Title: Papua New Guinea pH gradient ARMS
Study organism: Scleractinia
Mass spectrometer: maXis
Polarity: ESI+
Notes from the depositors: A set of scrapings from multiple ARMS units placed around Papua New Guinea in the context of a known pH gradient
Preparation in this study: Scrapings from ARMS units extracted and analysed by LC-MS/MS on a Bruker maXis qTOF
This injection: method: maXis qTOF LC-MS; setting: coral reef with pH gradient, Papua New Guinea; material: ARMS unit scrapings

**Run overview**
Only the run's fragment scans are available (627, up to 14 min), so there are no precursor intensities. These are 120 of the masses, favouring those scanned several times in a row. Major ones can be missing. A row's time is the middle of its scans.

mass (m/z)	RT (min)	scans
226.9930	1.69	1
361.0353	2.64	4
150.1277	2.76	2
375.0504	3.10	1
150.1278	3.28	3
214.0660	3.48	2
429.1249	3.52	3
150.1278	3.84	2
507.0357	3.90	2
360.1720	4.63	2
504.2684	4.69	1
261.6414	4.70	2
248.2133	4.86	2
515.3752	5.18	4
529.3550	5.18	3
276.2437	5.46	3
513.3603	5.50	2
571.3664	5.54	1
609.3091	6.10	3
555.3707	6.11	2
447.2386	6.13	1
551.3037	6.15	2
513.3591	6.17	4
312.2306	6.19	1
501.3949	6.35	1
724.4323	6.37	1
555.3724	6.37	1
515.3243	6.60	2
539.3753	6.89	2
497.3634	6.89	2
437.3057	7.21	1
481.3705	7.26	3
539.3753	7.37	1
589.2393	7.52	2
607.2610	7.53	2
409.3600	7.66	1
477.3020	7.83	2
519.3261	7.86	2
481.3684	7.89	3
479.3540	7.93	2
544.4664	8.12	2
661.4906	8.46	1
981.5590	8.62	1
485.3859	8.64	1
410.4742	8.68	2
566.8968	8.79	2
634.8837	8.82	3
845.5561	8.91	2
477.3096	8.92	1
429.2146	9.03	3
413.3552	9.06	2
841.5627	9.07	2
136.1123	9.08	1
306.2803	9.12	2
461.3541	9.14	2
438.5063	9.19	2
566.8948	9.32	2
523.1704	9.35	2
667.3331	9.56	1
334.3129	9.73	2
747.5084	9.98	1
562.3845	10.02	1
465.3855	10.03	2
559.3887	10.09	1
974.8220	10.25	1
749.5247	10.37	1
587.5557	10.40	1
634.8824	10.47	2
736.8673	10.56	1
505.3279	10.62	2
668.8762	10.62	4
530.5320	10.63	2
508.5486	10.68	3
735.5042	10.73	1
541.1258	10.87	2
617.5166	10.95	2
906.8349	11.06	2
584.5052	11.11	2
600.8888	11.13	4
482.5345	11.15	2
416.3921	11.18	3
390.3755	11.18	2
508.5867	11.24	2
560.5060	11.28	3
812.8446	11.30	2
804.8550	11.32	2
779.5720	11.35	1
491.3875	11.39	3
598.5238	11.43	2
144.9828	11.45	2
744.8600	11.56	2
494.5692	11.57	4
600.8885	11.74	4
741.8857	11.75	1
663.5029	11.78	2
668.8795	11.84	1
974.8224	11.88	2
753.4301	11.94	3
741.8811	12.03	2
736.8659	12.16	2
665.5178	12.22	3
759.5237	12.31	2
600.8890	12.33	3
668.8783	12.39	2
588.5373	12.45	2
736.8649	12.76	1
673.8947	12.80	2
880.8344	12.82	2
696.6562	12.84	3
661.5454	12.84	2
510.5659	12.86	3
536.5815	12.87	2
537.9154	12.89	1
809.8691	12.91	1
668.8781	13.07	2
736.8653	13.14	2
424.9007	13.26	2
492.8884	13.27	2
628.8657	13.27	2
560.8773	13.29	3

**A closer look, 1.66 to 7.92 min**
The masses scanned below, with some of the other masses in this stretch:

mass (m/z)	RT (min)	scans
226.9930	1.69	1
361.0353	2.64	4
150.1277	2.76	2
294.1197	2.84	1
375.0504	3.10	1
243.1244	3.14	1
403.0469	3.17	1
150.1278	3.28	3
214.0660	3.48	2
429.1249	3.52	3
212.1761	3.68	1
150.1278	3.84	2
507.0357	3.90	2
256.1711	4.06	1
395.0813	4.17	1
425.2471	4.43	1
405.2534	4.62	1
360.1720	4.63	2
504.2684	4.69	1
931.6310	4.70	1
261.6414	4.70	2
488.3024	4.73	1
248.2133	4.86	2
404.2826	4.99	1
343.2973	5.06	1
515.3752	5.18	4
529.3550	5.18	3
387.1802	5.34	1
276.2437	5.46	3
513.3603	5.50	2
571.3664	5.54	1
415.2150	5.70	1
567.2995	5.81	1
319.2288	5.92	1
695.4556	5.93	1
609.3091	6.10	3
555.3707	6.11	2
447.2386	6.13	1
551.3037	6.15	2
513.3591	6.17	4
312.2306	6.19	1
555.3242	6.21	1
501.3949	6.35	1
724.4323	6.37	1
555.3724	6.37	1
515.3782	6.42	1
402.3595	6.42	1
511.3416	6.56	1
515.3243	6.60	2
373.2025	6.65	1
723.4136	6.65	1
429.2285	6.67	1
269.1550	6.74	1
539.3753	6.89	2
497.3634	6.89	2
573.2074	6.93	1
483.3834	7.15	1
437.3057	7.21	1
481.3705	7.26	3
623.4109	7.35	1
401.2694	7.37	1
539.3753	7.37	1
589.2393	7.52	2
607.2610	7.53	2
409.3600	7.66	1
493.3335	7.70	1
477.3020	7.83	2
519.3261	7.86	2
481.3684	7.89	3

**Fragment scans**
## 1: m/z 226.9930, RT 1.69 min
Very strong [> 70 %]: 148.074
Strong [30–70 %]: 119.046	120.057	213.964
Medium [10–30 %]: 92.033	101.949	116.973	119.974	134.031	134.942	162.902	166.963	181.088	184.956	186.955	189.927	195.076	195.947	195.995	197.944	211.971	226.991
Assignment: Ion formula probably C7H8BrN4+. Some main peaks are unassigned, so the spectrum may be mixed.

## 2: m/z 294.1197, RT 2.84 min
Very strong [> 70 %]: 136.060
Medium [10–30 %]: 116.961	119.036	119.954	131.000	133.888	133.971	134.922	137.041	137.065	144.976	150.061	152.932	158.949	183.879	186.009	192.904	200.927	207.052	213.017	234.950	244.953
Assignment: Ion formula C12H16N5O4+; adduct and structure open. A better scan would help confirm this. Some main peaks are unassigned, so the spectrum may be mixed.

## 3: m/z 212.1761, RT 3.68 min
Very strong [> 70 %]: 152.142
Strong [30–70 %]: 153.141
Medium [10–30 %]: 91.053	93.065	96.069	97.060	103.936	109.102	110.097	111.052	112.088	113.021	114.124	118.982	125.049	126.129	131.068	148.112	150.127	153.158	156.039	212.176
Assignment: Ion formula probably C11H22N3O+. A better scan would help confirm this. Some main peaks are unassigned, so the spectrum may be mixed.

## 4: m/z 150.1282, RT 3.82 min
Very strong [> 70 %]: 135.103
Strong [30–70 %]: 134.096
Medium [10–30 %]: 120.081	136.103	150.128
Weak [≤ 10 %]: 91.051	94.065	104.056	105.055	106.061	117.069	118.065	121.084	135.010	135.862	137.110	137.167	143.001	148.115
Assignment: Ion formula C10H16N+; adduct and structure open. A better scan would help confirm this.
Assigned peaks: 94.065 = C6H8N+ | 120.081 = C8H10N+ | 134.096 = C9H12N+ | 150.128 = C10H16N+ precursor

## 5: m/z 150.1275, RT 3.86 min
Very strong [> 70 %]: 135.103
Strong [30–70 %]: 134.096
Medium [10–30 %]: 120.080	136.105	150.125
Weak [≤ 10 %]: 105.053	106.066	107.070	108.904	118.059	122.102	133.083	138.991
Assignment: Ion formula probably C10H16N+. A better scan would help confirm this.
Assigned peaks: 106.066 = C7H8N+ | 120.080 = C8H10N+ | 134.096 = C9H12N+

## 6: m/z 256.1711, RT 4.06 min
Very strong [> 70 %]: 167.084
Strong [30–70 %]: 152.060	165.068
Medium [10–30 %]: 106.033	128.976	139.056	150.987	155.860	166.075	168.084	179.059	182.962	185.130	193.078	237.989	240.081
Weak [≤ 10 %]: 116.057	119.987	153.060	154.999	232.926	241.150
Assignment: Ion formula C17H22NO+; adduct and structure open. Some main peaks are unassigned, so the spectrum may be mixed.

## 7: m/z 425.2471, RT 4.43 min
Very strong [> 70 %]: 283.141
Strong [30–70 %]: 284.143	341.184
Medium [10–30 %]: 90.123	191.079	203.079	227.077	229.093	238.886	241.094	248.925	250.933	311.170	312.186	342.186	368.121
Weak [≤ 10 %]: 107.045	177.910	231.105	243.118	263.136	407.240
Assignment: Ion C25H33N2O4+, likely [M+H]+ of C25H32N2O4; structure open. A better scan would help confirm this.
Assigned peaks: 107.045 = C2H7N2O3+ | 191.079 = C10H11N2O2+ | 203.079 = C11H11N2O2+ | 241.094 = C14H13N2O2+ | 263.136 = C14H19N2O3+ | 283.141 = C17H19N2O2+ | 341.184 = C20H25N2O3+ | 342.186 = C24H24NO+

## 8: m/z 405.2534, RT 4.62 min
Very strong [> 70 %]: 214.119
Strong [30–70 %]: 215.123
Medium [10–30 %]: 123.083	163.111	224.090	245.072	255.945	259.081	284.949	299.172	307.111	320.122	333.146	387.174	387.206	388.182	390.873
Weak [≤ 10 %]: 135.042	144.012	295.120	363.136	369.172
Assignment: Ion formula probably C24H34N2NaO2+. This ion alone may not settle the call. Some main peaks are unassigned, so the spectrum may be mixed.

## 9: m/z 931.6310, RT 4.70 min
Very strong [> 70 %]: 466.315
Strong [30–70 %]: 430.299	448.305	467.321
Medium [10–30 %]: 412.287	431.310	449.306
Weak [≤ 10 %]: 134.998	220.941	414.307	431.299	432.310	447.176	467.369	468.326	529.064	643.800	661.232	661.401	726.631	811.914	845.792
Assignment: Ion formula probably C52H87N2O12+.
Assigned peaks: 431.299 = C23H43O7+ | 432.310 = C26H42NO4+ | 448.305 = C26H42NO5+ | 466.315 = C26H44NO6+ | 726.631 = C47H84NO4+

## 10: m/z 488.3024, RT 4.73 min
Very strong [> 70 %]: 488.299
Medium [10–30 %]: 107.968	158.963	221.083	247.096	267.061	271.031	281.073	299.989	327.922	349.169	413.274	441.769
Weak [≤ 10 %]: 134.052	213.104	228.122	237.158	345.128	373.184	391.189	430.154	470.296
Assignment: Ion formula probably C26H43NNaO6+. A better scan would help confirm this.

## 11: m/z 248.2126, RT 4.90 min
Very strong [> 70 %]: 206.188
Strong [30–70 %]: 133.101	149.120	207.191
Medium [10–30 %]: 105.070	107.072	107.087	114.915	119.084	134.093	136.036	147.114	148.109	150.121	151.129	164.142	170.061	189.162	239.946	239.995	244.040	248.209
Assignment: Ion formula probably C15H26N3+.
Assigned peaks: 105.070 = C8H9+ | 107.087 = C8H11+ | 119.084 = C9H11+ | 133.101 = C10H13+ | 164.142 = C11H18N+ | 189.162 = C14H21+ | 206.188 = C14H24N+ | 248.209 = C15H26N3+ precursor
Ranked candidates for C15H25N3 [M+H]+: 0.37 Ptilocaulin, CCCCC1=C2NC(=N)NC3CCC(CC1C)C23 | 0.07 Isoptilocaulin, CCCCC1=C(C)CC2CCC3NC(=N)NC1C23 | 0.56 something else

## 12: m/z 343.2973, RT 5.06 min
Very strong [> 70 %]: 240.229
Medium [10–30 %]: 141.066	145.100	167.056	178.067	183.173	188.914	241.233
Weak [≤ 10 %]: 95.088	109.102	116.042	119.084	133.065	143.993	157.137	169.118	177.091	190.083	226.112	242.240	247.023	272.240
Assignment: Ion formula probably C19H39N2O3+.
Assigned peaks: 109.102 = C8H13+ | 119.084 = C9H11+ | 133.065 = C9H9O+ | 141.066 = C6H9N2O2+ | 145.100 = C11H13+ | 177.091 = C11H13O2+ | 183.173 = C12H23O+ | 240.229 = C15H30NO+

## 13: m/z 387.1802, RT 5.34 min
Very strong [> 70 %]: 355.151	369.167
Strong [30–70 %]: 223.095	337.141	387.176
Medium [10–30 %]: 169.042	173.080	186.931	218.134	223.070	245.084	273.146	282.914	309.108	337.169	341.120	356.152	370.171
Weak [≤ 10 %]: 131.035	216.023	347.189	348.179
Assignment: Ion formula probably C22H27O6+.
Assigned peaks: 131.035 = C5H7O4+ | 173.080 = C8H13O4+ | 223.095 = C12H15O4+ | 273.146 = C17H21O3+ | 309.108 = C19H17O4+ | 337.141 = C21H21O4+ | 355.151 = C21H23O5+ | 369.167 = C22H25O5+ | 387.176 = C22H27O6+ precursor

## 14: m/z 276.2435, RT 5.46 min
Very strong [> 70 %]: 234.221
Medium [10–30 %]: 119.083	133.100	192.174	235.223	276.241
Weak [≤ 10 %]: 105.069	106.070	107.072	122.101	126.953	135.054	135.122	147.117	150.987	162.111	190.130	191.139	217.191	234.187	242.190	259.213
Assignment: Ion formula probably C17H30N3+.
Assigned peaks: 105.069 = C8H9+ | 119.083 = C9H11+ | 133.100 = C10H13+ | 147.117 = C11H15+ | 192.174 = C13H22N+ | 234.221 = C16H28N+ | 259.213 = C17H27N2+ | 276.241 = C17H30N3+ precursor

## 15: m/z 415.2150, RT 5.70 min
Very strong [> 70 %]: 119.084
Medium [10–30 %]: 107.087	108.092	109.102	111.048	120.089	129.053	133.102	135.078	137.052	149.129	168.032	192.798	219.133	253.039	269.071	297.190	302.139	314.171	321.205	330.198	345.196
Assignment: Ion formula probably C24H31O6+.

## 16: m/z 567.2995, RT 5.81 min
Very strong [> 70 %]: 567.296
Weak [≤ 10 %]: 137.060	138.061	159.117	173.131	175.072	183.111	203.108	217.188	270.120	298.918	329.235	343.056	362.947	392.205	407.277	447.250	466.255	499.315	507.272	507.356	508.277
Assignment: Ion formula probably C31H44NaO8+. A better scan would help confirm this.
Assigned peaks: 137.060 = C8H9O2+ | 159.117 = C12H15+ | 175.072 = C9H12NaO2+ | 203.108 = C13H15O2+ | 329.235 = C18H33O5+ | 567.296 = C31H44NaO8+ precursor

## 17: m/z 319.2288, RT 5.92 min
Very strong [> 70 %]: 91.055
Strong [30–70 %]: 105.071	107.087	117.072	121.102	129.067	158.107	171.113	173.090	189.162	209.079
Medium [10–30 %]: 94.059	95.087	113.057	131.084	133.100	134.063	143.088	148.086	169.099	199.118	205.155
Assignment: Ion C20H31O3+, likely [M+H]+ of C20H30O3; structure open. Some main peaks are unassigned, so the spectrum may be mixed.

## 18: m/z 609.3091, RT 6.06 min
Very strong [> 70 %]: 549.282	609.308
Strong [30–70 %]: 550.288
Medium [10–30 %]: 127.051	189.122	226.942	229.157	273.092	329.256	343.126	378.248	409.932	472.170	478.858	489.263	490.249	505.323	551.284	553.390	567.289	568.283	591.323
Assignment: Ion formula probably C33H46NaO9+. A better scan would help confirm this.
Assigned peaks: 343.126 = C21H20NaO3+ | 567.289 = C31H44NaO8+ | 609.308 = C33H46NaO9+ precursor

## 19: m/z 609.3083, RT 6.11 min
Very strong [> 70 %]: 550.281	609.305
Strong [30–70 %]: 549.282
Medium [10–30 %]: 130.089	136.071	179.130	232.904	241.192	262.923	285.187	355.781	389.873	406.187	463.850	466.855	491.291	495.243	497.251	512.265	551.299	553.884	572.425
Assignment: Ion formula probably C33H46NaO9+. A better scan would help confirm this. Some main peaks are unassigned, so the spectrum may be mixed.

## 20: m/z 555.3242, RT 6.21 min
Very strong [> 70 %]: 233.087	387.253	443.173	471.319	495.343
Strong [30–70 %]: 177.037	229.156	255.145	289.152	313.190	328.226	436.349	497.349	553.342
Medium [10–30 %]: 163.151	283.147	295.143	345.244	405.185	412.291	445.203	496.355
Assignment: Ion formula probably C24H54NaO8P2+. A better scan would help confirm this.
Assigned peaks: 445.203 = C16H40NaO8P2+

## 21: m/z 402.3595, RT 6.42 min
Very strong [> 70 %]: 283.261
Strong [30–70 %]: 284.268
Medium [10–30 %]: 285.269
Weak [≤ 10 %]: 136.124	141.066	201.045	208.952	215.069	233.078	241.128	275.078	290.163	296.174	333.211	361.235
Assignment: Ion formula probably C23H48NO4+.
Assigned peaks: 283.261 = C18H35O2+
Ranked candidates for C23H48NO4 [M]+: 0.47 2-hexadecanoyloxyethyl-bis(2-hydroxyethyl)-methylazanium, CCCCCCCCCCCCCCCC(=O)OCC[N+](C)(CCO)CCO | 0.53 something else

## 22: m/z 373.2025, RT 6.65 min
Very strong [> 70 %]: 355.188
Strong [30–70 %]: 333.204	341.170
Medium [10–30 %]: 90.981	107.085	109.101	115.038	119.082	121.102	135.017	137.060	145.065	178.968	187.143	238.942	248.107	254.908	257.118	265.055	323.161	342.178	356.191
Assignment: Ion formula probably C20H30NaO5+. A better scan would help confirm this.
Assigned peaks: 109.101 = C8H13+ | 121.102 = C9H13+ | 137.060 = C8H9O2+ | 145.065 = C10H9O+ | 341.170 = C19H26NaO4+ | 355.188 = C20H28NaO4+

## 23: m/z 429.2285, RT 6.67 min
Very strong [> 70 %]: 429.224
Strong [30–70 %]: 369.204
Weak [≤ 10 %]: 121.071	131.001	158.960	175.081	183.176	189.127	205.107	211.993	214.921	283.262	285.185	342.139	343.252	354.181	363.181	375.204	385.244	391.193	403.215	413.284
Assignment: Ion formula probably C23H34NaO6+. A better scan would help confirm this.
Assigned peaks: 183.176 = C12H23O+ | 189.127 = C13H17O+ | 205.107 = C9H17O5+ | 363.181 = C20H27O6+ | 429.224 = C23H34NaO6+ precursor

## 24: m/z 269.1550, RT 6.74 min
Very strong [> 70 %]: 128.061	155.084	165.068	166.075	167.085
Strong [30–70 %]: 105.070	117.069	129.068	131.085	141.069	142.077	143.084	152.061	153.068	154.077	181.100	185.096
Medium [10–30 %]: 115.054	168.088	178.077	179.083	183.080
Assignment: Ion formula probably C18H21O2+.
Assigned peaks: 105.070 = C8H9+ | 115.054 = C9H7+ | 117.069 = C9H9+ | 129.068 = C10H9+ | 131.085 = C10H11+ | 141.069 = C11H9+ | 143.084 = C11H11+ | 153.068 = C12H9+ | 155.084 = C12H11+ | 165.068 = C13H9+ | 167.085 = C13H11+ | 179.083 = C14H11+ | 181.100 = C14H13+ | 183.080 = C13H11O+ | 185.096 = C13H13O+

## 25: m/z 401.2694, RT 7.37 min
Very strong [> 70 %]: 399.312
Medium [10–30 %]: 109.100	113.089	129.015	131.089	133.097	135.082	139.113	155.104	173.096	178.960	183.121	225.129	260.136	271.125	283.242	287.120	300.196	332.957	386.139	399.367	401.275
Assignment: Ion formula probably C23H38NaO4+. This ion alone may not settle the call. Some main peaks are unassigned, so the spectrum may be mixed.

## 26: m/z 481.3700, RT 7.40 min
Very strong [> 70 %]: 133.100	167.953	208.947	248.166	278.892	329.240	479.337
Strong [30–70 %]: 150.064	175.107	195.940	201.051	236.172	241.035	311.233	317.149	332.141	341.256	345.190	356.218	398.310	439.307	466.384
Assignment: Ion formula probably C30H50NaO3+. A better scan would help confirm this. Some main peaks are unassigned, so the spectrum may be mixed.

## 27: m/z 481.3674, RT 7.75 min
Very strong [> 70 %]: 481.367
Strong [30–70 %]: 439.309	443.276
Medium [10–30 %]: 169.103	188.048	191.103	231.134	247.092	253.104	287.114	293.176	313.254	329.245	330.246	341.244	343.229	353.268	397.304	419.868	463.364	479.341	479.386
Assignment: Ion formula probably C30H50NaO3+. A better scan would help confirm this. Some main peaks are unassigned, so the spectrum may be mixed.

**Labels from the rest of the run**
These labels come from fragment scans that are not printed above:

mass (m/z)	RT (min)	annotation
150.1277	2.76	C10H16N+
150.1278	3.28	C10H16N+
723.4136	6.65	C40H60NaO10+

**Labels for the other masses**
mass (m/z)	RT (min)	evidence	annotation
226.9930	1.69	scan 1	tentatively C7H8BrN4+ (the spectrum may be mixed)
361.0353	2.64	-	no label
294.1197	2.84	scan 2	probably C12H16N5O4+ (the spectrum may be mixed)
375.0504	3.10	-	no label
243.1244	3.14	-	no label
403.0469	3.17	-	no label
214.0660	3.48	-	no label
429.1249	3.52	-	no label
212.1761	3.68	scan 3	tentatively C11H22N3O+ (the spectrum may be mixed)
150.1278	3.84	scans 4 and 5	probably C10H16N+
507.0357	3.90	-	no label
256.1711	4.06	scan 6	probably C17H22NO+ (the spectrum may be mixed)
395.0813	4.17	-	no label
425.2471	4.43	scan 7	probably C25H32N2O4 [M+H]+
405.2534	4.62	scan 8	tentatively C24H34N2NaO2+ (the spectrum may be mixed)
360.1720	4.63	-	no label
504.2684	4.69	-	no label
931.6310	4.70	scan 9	tentatively C52H87N2O12+
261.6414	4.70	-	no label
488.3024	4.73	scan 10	tentatively C26H43NNaO6+
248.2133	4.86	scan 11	tentatively C15H26N3+
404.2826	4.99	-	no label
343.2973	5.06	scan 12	tentatively C19H39N2O3+
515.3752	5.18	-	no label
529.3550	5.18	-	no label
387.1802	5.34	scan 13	tentatively C22H27O6+
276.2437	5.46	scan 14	tentatively C17H30N3+
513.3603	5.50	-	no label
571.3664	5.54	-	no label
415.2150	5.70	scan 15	tentatively C24H31O6+
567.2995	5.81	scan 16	tentatively C31H44NaO8+
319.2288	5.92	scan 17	probably C20H30O3 [M+H]+ (the spectrum may be mixed)
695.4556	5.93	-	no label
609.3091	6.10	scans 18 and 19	tentatively C33H46NaO9+
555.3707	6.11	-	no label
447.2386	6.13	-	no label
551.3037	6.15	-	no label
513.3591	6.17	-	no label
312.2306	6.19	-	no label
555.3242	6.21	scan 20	tentatively C24H54NaO8P2+
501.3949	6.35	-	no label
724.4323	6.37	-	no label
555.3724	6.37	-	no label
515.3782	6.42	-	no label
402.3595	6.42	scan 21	tentatively C23H48NO4+
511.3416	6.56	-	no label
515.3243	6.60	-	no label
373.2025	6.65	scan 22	tentatively C20H30NaO5+
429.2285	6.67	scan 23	tentatively C23H34NaO6+
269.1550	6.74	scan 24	tentatively C18H21O2+
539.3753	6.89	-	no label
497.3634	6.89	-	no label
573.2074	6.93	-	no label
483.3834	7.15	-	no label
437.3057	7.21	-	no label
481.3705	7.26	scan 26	tentatively C30H50NaO3+ (the spectrum may be mixed)
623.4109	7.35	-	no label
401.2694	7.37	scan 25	tentatively C23H38NaO4+ (the spectrum may be mixed)
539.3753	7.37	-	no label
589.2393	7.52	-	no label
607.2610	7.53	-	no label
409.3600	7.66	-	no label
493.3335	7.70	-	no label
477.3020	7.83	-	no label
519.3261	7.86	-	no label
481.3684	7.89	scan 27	tentatively C30H50NaO3+ (the spectrum may be mixed)